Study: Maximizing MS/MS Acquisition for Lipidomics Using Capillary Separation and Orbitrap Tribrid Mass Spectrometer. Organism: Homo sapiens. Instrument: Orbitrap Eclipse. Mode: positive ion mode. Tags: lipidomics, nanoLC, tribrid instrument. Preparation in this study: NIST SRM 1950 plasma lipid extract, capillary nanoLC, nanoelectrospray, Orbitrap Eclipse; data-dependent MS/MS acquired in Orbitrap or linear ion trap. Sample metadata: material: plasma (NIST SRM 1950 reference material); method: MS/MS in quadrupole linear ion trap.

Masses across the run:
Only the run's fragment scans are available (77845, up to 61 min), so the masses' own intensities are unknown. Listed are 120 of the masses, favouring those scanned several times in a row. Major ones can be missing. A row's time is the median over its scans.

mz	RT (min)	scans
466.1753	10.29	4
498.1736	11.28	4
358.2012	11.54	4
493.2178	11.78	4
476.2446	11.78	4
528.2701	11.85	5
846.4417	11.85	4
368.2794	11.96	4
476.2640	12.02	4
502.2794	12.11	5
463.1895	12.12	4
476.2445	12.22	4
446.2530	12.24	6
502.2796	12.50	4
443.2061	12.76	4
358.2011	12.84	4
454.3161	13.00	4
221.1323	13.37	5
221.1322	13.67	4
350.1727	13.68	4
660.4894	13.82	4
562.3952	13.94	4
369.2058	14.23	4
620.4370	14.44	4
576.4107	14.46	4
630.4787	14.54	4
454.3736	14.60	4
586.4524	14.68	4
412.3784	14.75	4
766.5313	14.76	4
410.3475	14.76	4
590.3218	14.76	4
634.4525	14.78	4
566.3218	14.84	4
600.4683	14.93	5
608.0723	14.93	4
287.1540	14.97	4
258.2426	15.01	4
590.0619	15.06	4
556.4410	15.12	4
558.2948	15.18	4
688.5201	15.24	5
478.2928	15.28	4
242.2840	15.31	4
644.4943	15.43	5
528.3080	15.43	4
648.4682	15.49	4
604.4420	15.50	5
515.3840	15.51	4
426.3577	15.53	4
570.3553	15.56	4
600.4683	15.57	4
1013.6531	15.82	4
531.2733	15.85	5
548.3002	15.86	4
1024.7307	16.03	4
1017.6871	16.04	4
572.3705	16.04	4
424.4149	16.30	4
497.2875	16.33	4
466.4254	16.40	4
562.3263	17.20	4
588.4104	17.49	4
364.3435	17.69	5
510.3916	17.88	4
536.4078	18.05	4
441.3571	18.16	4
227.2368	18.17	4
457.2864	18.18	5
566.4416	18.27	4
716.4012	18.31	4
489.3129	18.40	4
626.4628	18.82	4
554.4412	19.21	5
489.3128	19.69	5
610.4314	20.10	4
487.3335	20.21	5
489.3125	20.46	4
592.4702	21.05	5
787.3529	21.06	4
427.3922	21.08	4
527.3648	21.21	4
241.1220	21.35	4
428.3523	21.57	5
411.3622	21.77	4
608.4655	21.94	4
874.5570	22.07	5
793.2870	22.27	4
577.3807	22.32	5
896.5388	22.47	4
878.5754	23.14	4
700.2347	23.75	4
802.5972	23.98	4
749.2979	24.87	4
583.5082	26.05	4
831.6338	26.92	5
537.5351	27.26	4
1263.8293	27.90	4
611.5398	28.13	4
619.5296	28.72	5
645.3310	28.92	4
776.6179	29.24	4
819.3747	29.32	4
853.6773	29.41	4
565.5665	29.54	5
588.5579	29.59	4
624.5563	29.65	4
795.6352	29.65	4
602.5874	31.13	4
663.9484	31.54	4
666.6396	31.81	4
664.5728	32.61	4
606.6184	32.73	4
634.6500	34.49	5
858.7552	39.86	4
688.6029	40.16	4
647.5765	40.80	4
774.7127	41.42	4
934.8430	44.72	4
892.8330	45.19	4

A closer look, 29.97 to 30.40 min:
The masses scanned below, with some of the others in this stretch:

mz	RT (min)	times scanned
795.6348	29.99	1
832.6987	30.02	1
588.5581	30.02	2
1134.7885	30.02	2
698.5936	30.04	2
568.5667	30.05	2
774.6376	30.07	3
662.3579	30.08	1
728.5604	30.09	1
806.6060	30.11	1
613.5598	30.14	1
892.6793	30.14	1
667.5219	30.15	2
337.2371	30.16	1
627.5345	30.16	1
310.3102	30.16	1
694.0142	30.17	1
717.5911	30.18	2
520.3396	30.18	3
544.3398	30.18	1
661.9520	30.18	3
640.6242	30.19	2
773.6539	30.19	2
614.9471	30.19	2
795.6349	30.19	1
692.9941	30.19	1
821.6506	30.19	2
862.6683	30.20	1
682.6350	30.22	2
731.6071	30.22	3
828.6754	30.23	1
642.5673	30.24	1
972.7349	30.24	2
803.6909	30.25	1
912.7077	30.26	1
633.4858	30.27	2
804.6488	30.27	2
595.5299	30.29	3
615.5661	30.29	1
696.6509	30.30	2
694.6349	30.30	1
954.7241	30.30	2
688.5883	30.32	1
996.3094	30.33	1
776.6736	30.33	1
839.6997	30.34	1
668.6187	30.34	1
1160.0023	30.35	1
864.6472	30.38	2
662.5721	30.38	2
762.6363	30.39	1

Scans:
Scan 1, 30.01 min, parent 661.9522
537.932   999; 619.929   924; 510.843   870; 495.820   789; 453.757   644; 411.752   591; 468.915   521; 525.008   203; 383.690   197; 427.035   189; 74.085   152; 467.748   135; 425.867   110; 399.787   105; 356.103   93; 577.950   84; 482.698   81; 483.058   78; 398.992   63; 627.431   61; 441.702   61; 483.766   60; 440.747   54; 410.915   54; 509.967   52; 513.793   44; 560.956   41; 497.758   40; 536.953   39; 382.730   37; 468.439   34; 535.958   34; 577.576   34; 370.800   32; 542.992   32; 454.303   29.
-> Reads as inorganic or metal-containing ion. (p = 0.65)

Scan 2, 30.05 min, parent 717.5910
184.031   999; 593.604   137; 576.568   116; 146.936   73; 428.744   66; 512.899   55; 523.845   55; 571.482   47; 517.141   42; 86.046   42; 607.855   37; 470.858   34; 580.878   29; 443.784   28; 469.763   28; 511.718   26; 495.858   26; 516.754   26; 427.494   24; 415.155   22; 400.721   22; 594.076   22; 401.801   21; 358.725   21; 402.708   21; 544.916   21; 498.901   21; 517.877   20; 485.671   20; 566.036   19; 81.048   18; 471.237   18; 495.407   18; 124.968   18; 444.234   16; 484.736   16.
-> Probably PE-Cer 38:1;O2, C40H81N2O6P, as [M+H]+. (p = 0.74)

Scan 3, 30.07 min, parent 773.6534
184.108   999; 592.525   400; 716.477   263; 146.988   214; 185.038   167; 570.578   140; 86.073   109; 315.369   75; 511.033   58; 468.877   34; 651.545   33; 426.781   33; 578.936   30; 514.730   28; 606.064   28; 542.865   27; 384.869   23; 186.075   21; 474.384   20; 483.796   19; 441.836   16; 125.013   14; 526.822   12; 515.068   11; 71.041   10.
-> A weak lead: SM 39:1;O2, C44H89N2O6P, [M+H]+.

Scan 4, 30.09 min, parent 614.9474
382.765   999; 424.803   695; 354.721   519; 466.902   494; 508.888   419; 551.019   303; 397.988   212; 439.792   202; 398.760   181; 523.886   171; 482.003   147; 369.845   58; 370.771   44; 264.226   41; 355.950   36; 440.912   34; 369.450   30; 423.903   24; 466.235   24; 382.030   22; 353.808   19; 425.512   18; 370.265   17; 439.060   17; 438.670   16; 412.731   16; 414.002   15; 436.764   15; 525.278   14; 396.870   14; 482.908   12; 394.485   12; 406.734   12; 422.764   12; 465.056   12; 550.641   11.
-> Reads as inorganic or metal-containing ion. (p = 0.65)

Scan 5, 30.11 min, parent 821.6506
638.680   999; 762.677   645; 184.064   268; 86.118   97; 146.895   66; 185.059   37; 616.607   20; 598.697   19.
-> Likely formula C46H91N2O6P ([M+Na]+, ion C46H91N2NaO6P+). This scan alone may not settle the call. (p = 0.85)

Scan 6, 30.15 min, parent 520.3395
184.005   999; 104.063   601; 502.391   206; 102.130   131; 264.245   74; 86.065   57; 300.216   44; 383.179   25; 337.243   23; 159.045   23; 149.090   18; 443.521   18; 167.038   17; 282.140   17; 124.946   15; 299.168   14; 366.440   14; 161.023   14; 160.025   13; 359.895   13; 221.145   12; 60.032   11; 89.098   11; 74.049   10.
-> Composition C26H51NO7P+; not identified further. This scan alone may not settle the call. Much of the strong signal is not assigned to this ion.

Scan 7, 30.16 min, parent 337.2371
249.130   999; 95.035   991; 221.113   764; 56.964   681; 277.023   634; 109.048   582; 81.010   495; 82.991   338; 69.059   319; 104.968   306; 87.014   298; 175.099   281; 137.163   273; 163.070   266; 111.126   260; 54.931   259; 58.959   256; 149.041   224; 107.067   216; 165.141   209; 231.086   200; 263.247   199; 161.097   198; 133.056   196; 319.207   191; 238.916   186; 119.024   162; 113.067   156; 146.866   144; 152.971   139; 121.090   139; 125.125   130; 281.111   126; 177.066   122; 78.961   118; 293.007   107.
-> Best ion formula, uncertain: C20H33O4+. Much of the strong signal is not assigned to this ion.

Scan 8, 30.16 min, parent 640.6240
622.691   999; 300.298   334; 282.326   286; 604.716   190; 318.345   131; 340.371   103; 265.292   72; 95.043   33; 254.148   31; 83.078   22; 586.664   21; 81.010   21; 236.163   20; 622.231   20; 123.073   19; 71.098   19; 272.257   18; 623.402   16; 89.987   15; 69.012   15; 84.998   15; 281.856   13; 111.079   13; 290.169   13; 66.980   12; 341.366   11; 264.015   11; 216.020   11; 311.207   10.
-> Best ion formula, uncertain: C40H82NO4+. Much of the strong signal is not assigned to this ion.

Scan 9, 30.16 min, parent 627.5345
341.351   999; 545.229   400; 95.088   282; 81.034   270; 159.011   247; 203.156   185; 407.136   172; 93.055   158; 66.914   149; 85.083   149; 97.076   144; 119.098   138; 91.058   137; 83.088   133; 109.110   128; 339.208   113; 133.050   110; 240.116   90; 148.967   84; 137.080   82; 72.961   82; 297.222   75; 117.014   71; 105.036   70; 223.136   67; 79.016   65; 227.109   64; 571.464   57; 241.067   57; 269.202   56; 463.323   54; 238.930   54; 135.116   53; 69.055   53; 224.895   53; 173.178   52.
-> Best ion formula, uncertain: C41H71O4+. Much of the strong signal is not assigned to this ion.

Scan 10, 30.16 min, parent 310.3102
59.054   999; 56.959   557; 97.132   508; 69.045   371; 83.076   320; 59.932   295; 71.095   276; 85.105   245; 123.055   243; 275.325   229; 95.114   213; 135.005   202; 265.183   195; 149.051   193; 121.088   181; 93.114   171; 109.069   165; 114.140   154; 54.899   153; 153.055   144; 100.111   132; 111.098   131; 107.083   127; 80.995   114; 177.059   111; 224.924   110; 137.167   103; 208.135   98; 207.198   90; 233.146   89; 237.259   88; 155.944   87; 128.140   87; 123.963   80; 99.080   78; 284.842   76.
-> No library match. No formula scored well.

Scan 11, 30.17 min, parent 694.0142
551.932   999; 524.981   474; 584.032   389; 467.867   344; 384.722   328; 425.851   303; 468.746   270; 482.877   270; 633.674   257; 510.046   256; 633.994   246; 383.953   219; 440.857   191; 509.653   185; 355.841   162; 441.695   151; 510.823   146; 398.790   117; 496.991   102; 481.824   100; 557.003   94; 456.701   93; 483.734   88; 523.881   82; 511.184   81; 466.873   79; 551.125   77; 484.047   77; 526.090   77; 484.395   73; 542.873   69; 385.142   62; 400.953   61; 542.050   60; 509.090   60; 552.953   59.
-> Reads as inorganic or metal-containing ion. (p = 0.65)

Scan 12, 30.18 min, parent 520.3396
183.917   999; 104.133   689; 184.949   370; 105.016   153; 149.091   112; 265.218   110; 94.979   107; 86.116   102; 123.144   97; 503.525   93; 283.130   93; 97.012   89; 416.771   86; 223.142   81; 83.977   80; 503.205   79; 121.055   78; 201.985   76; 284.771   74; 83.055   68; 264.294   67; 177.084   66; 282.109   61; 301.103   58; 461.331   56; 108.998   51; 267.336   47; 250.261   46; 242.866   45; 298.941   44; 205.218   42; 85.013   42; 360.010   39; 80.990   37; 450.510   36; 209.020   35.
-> Best ion formula, uncertain: C26H51NO7P+. This scan alone may not settle the call. Much of the strong signal is not assigned to this ion.

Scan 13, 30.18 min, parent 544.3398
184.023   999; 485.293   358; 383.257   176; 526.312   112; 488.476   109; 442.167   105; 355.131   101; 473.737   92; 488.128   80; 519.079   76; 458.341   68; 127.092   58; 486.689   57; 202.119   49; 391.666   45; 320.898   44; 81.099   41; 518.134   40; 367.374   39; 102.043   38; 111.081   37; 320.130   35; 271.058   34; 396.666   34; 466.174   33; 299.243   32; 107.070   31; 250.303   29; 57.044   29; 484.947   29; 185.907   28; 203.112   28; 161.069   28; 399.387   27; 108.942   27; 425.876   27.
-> Best ion formula, uncertain: C28H51NO7P+.

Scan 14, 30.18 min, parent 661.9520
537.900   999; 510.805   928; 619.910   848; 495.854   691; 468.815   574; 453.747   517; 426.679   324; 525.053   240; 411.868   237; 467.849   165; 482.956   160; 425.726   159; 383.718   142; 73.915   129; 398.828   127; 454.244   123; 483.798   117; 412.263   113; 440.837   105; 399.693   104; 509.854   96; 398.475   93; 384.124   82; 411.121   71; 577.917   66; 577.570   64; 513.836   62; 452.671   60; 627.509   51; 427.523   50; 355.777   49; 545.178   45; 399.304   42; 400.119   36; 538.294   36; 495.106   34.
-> Reads as inorganic or metal-containing ion. (p = 0.65)

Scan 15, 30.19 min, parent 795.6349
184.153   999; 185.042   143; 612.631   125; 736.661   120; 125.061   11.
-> Best ion formula, uncertain: C44H89N2NaO6P+. Another ion of the same compound would help confirm this.

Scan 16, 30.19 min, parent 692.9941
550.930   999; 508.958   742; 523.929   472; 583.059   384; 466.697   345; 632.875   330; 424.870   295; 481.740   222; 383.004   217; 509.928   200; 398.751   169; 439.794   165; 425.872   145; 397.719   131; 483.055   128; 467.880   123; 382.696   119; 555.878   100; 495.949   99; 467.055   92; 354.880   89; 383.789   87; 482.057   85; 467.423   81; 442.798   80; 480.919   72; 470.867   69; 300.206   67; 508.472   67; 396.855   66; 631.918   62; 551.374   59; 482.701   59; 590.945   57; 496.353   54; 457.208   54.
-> Reads as inorganic or metal-containing ion. (p = 0.65)

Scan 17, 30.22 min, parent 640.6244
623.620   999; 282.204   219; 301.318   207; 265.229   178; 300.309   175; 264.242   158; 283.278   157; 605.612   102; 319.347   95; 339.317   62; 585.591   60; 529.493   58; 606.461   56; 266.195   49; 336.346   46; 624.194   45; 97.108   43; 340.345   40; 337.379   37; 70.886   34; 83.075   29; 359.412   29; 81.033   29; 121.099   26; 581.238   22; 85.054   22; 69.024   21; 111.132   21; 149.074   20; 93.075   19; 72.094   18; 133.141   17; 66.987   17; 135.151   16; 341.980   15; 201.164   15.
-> Likely formula C40H81NO4 ([M+H]+, ion C40H82NO4+).

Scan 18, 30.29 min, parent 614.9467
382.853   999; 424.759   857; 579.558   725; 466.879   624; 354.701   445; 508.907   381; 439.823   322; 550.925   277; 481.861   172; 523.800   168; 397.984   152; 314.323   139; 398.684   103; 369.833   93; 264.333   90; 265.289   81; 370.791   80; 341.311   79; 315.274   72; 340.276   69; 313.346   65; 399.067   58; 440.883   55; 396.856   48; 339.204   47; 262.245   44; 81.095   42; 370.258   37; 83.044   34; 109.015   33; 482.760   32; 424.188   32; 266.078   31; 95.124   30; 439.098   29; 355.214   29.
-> Reads as inorganic or metal-containing ion. (p = 0.65)

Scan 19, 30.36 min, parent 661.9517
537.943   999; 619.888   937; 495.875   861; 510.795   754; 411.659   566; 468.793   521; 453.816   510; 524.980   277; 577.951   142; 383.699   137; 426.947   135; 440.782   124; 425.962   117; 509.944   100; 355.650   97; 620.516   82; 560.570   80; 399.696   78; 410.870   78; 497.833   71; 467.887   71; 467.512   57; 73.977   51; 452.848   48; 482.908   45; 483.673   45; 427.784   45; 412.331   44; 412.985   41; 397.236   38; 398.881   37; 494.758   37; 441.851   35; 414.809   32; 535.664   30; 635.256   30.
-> Reads as inorganic or metal-containing ion. (p = 0.65)

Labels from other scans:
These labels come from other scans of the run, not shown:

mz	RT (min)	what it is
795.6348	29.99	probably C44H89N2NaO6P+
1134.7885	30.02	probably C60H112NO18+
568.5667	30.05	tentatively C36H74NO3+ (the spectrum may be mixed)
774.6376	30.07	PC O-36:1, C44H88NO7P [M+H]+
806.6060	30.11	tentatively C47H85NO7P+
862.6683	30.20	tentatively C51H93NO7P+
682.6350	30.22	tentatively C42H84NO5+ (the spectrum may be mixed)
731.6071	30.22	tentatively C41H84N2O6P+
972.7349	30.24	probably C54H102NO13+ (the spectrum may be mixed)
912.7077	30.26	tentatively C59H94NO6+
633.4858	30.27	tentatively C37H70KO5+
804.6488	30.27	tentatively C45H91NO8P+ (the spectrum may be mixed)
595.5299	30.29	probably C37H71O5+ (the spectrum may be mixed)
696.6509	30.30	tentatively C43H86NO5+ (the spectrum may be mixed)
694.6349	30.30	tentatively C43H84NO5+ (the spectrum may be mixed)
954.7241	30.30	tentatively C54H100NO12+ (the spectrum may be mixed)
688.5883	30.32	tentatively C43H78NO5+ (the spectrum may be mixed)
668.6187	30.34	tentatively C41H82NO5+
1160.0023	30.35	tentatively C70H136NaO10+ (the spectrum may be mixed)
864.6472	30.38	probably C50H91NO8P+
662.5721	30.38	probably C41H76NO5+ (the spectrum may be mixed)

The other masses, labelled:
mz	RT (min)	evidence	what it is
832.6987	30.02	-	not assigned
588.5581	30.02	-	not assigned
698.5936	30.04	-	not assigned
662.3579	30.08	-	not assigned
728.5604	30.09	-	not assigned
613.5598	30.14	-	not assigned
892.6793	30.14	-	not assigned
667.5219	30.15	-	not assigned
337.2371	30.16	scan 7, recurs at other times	tentatively C20H33O4+ (the spectrum may be mixed) (perhaps background, or a peak's tail)
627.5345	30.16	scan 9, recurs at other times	tentatively C41H71O4+ (the spectrum may be mixed) (perhaps background, or a peak's tail)
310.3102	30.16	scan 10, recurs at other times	not assigned (perhaps background, or a peak's tail)
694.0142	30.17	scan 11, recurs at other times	probably an inorganic or metal-containing ion (perhaps background, or a peak's tail)
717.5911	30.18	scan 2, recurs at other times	likely PE-Cer 38:1;O2, C40H81N2O6P [M+H]+ (perhaps background, or a peak's tail)
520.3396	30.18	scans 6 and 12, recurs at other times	probably C26H51NO7P+ (the spectrum may be mixed) (perhaps background, or a peak's tail)
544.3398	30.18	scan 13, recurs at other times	tentatively C28H51NO7P+ (perhaps background, or a peak's tail)
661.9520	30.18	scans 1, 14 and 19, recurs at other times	probably an inorganic or metal-containing ion (perhaps background, or a peak's tail)
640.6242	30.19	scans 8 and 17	probably C40H81NO4 [M+H]+
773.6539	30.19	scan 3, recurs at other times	tentatively SM 39:1;O2, C44H89N2O6P [M+H]+ (perhaps background, or a peak's tail)
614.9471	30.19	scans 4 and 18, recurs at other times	probably an inorganic or metal-containing ion (perhaps background, or a peak's tail)
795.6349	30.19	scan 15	tentatively C44H89N2NaO6P+
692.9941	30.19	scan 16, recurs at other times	probably an inorganic or metal-containing ion (perhaps background, or a peak's tail)
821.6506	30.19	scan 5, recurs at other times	probably C46H91N2O6P [M+Na]+ (perhaps background, or a peak's tail)
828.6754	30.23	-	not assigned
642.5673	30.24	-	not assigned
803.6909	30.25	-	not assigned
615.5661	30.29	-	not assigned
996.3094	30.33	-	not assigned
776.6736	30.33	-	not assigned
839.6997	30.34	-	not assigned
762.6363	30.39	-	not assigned